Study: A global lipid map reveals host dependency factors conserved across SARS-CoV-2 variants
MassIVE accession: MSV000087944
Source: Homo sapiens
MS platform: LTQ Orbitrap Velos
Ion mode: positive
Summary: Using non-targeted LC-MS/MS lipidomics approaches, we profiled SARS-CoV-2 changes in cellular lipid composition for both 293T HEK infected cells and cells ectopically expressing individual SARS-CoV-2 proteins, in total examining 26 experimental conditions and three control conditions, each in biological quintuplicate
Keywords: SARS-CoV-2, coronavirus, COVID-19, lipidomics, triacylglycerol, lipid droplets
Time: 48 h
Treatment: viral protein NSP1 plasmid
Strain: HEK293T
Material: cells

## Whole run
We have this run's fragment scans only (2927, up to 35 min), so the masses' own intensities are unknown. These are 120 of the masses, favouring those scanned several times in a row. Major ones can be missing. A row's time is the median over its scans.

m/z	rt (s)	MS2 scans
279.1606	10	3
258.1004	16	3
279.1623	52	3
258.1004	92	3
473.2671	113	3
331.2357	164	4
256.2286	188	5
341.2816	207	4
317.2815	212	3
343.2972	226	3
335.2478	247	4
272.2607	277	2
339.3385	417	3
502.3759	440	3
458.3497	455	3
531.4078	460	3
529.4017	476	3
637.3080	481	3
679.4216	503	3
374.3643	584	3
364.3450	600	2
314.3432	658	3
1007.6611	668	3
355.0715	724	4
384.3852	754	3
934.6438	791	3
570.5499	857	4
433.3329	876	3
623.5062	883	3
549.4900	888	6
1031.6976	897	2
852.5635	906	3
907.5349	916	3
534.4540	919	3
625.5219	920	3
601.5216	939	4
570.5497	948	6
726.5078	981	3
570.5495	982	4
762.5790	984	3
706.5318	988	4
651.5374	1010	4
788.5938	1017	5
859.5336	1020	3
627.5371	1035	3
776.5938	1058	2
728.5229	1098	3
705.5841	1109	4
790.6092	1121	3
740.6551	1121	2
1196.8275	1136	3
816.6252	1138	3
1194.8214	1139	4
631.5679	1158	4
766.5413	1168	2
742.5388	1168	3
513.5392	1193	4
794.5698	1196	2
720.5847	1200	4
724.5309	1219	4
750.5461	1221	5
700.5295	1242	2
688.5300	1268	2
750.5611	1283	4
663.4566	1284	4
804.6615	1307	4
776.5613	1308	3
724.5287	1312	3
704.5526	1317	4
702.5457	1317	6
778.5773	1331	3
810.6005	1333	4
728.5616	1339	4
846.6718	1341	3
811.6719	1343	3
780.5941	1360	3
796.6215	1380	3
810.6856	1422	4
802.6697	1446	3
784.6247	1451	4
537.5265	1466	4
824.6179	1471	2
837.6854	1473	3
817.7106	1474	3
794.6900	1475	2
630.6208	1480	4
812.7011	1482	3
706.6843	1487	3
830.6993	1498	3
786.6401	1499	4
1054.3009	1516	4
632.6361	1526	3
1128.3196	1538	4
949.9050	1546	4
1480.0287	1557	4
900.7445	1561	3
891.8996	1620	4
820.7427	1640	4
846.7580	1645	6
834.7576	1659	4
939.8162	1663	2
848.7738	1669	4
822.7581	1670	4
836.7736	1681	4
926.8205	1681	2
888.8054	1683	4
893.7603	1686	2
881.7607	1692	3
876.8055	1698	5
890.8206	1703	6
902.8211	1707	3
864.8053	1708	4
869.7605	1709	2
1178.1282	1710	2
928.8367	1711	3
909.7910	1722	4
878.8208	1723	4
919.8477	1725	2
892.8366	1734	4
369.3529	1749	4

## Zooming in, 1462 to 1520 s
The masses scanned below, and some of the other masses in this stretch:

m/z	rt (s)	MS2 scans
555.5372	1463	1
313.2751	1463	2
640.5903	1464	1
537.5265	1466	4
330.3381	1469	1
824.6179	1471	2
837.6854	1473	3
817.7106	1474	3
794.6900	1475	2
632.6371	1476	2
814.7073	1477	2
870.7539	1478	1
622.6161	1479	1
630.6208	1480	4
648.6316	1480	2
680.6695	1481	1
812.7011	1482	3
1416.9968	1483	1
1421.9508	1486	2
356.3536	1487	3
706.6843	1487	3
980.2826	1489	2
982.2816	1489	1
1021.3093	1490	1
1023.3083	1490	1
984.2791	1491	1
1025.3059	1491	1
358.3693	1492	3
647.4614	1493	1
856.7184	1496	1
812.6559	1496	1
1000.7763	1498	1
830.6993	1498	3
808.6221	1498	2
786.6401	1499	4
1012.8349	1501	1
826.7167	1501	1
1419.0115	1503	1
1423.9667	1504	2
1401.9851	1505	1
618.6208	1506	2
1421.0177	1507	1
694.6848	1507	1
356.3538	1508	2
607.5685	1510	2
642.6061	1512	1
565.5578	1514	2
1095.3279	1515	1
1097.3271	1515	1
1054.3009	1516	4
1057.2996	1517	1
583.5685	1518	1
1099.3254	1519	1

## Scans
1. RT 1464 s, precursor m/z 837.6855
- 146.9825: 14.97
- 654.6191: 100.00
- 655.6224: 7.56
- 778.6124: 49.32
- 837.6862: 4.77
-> Probably SM 42:1;O2, C47H95N2O6P, as [M+Na]+.
Peak formulas, by exact mass:
146.9825 = C2H5NaO4P+
778.6124 = C44H86NNaO6P+ (loss of C3H9N)
837.6862 = precursor

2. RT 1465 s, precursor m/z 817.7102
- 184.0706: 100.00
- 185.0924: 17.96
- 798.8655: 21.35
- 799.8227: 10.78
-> Best ion formula, uncertain: C47H96N2O6P+. The selected precursor is its M+2 isotope peak.

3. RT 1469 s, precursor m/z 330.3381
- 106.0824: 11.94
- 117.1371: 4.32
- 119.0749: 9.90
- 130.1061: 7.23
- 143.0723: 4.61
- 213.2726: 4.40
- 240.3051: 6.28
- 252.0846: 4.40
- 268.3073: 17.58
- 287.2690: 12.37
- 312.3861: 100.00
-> Best ion formula, uncertain: C20H44NO2+. Some main peaks are unassigned, so the spectrum may be mixed.

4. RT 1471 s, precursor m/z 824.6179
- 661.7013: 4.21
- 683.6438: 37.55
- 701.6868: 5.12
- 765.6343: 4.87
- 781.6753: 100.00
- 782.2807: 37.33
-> Ion formula C45H88NNaO8P+; adduct and structure open. This scan alone may not settle the call. Some main peaks are unassigned, so the spectrum may be mixed.

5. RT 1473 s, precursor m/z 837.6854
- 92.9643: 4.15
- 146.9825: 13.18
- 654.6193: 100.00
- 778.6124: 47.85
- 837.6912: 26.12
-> Probably SM 42:1;O2, C47H95N2O6P, as [M+Na]+.
Peak formulas, by exact mass:
146.9825 = C2H5NaO4P+
778.6124 = C44H86NNaO6P+ (loss of C3H9N)
837.6912 = precursor

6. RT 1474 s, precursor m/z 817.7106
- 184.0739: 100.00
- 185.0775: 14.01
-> Tentatively the lipid SM 42:1;O2 (C47H95N2O6P, [M+H]+). The selected precursor is its M+2 isotope peak.

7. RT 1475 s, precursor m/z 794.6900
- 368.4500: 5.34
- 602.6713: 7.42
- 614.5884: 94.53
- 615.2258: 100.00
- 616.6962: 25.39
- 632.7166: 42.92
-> Ion formula C48H92NO7+; adduct and structure open. This scan alone may not settle the call.

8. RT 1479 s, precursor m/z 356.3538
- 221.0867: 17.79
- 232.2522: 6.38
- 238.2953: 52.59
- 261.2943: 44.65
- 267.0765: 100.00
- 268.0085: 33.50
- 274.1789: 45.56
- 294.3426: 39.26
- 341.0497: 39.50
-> Ion formula C22H46NO2+; adduct and structure open. Some main peaks are unassigned, so the spectrum may be mixed.

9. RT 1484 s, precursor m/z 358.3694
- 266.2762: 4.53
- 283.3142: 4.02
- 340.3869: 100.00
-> Best ion formula, uncertain: C22H48NO2+. Some main peaks are unassigned, so the spectrum may be mixed.

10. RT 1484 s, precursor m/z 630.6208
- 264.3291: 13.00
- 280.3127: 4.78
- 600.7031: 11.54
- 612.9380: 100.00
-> Ion formula C42H80NO2+; adduct and structure open. This scan alone may not settle the call. Some main peaks are unassigned, so the spectrum may be mixed.

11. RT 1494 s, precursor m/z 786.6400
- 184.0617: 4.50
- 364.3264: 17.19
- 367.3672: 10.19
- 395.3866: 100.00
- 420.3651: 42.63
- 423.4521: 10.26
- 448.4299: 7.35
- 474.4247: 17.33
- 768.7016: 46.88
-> Ion formula C45H89NO7P+; adduct and structure open. This scan alone may not settle the call.

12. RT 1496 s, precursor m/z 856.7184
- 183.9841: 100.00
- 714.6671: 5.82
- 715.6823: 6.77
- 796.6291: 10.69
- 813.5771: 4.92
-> Best ion formula, uncertain: C50H99NO7P+. This scan alone may not settle the call. Some main peaks are unassigned, so the spectrum may be mixed.

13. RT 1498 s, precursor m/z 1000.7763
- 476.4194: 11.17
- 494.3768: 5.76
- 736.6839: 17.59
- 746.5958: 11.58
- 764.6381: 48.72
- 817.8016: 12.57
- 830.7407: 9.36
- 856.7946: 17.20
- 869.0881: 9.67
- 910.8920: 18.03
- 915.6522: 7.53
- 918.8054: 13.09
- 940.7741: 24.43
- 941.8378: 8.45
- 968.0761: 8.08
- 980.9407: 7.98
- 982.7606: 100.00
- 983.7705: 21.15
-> Best ion formula, uncertain: C60H107NO8P+. This scan alone may not settle the call.

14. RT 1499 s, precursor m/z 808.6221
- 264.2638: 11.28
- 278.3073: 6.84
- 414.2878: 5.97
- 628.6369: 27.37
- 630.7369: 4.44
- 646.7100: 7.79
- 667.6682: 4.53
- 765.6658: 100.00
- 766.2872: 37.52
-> Best ion formula, uncertain: C47H87NO7P+. This scan alone may not settle the call. Some main peaks are unassigned, so the spectrum may be mixed.

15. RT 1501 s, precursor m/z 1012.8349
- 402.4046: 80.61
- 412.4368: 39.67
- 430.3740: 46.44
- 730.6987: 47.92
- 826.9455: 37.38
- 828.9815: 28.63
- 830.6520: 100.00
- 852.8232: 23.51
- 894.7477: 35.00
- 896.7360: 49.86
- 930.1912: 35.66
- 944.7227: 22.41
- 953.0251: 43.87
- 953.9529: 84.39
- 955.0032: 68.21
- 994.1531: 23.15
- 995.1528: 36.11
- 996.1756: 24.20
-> Best ion formula, uncertain: C66H110NO6+.

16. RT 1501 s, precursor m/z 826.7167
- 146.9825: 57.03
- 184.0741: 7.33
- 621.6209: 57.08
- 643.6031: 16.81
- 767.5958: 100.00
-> Best ion formula, uncertain: C49H96NO8+. This scan alone may not settle the call. Some main peaks are unassigned, so the spectrum may be mixed.

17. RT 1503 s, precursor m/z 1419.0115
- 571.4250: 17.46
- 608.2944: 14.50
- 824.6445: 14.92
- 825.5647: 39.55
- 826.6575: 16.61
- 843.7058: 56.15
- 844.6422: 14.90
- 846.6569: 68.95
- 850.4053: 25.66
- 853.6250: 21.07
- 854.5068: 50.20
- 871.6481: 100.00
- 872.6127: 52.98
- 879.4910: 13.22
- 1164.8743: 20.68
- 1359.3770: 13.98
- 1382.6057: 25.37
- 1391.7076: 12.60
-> Best ion formula, uncertain: C77H146NO17P2+. Some main peaks are unassigned, so the spectrum may be mixed.

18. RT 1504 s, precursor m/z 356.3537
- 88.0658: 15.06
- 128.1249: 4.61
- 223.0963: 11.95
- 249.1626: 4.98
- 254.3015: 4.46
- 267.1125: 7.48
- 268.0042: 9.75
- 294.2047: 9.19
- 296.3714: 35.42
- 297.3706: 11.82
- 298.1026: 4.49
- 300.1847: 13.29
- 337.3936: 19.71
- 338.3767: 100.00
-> Best ion formula, uncertain: C22H46NO2+. Some main peaks are unassigned, so the spectrum may be mixed.

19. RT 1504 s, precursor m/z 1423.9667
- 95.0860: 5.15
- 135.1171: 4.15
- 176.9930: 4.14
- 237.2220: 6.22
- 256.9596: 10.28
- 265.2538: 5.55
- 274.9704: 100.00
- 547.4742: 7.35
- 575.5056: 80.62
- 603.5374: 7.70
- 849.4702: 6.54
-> Tentatively the lipid CL 68:4 (C77H142O17P2, [M+Na]+).
Peak formulas, by exact mass:
95.0860 = C7H11+
135.1171 = C10H15+
176.9930 = C3H7NaO5P+
237.2220 = C16H29O+
256.9596 = C3H8NaO8P2+
265.2538 = C18H33O+
274.9704 = C3H10NaO9P2+

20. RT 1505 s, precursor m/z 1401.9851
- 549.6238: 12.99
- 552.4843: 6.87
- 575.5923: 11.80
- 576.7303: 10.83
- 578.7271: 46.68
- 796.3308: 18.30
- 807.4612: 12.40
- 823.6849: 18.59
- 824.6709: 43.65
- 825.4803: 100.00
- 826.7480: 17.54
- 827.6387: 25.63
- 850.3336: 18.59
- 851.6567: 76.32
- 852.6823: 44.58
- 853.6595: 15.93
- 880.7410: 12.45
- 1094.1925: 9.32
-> Elutes with scan 19, and the two masses fit one molecule, C77H142O17P2, as [M+Na]+ there and [M+H]+ here. The ion is then C77H143O17P2+.

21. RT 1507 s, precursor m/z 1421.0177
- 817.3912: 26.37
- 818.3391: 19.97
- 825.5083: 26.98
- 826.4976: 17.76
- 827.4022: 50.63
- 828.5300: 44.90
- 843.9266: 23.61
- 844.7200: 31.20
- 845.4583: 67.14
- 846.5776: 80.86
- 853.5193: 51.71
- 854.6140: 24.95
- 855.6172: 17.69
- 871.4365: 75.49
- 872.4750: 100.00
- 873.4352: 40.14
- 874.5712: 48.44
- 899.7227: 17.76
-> Best ion formula, uncertain: C77H146NO17P2+. The selected precursor is its M+2 isotope peak.

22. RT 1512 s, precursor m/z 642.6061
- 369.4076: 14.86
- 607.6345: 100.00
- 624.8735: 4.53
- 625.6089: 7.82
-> Ion formula C39H80NO5+; adduct and structure open. This scan alone may not settle the call. Some main peaks are unassigned, so the spectrum may be mixed.

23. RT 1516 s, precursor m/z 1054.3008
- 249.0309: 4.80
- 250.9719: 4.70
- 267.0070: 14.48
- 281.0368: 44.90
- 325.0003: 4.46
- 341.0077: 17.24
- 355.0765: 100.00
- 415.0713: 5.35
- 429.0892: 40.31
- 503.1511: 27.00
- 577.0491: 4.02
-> Likely siloxane background ion. This scan alone may not settle the call.

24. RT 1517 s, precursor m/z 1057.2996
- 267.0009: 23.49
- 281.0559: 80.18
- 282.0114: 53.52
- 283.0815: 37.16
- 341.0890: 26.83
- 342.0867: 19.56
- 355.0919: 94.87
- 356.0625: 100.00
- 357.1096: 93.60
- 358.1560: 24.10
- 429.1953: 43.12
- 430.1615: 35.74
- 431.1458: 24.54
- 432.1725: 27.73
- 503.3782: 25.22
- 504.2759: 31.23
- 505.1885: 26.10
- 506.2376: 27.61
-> Likely siloxane background ion. This scan alone may not settle the call.

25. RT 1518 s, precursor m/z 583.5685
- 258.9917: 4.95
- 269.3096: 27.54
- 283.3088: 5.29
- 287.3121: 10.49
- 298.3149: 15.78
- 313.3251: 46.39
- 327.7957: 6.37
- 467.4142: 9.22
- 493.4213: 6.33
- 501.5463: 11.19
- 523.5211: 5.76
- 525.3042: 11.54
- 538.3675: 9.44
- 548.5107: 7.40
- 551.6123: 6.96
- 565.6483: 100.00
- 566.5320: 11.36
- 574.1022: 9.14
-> Ion formula C37H75O4+; adduct and structure open. This scan alone may not settle the call. Some main peaks are unassigned, so the spectrum may be mixed.

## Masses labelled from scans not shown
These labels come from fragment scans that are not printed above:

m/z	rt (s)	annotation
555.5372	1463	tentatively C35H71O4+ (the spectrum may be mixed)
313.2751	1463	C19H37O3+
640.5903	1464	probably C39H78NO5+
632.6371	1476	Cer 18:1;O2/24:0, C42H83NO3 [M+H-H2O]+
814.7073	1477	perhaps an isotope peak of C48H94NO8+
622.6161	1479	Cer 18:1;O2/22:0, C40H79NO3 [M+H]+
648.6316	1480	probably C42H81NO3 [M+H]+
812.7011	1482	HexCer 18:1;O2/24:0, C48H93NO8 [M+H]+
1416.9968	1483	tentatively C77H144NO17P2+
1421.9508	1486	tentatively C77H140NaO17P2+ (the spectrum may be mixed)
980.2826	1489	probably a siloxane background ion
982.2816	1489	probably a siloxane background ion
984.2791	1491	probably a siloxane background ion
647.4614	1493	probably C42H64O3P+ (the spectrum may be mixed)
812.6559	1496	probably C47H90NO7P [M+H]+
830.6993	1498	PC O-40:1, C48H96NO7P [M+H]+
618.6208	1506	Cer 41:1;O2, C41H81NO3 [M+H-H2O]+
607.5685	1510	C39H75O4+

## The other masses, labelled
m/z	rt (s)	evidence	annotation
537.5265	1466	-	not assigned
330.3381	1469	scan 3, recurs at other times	tentatively C20H44NO2+ (the spectrum may be mixed) (perhaps background, or a peak's tail)
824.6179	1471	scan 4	probably C45H88NNaO8P+ (the spectrum may be mixed)
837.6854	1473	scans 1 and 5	likely SM 42:1;O2, C47H95N2O6P [M+Na]+
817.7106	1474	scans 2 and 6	perhaps an isotope peak of C47H96N2O6P+
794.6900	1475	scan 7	probably C48H92NO7+
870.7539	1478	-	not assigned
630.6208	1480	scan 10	probably C42H80NO2+ (the spectrum may be mixed)
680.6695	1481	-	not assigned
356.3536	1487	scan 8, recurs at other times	probably C22H46NO2+ (the spectrum may be mixed) (perhaps background, or a peak's tail)
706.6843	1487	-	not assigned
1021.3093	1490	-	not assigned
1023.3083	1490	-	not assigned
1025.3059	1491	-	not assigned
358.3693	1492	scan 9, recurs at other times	tentatively C22H48NO2+ (the spectrum may be mixed) (perhaps background, or a peak's tail)
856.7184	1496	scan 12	tentatively C50H99NO7P+ (the spectrum may be mixed)
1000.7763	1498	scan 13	tentatively C60H107NO8P+
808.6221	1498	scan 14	tentatively C47H87NO7P+ (the spectrum may be mixed)
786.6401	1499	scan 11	probably C45H89NO7P+
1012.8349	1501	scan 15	tentatively C66H110NO6+
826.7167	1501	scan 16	tentatively C49H96NO8+ (the spectrum may be mixed)
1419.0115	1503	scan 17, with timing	probably [M+NH4]+ of the molecule that gives 1423.9667 (tentatively CL 68:4)
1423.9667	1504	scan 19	tentatively CL 68:4, C77H142O17P2 [M+Na]+
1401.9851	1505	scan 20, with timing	probably [M+H]+ of the molecule that gives 1423.9667 (tentatively CL 68:4)
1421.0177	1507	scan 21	perhaps an isotope peak of C77H146NO17P2+
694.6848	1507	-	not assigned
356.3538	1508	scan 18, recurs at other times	tentatively C22H46NO2+ (the spectrum may be mixed) (perhaps background, or a peak's tail)
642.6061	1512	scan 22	probably C39H80NO5+ (the spectrum may be mixed)
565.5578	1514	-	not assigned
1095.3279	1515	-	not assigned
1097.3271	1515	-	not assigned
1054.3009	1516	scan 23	probably a siloxane background ion
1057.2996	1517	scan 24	probably a siloxane background ion
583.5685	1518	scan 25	probably C37H75O4+ (the spectrum may be mixed)
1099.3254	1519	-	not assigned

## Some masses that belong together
- At 1504 s, 3 masses probably come from one molecule, tentatively CL 68:4 (C77H142O17P2): 1423.9667 [M+Na]+, 1401.9851 [M+H]+ and 1419.0115 [M+NH4]+.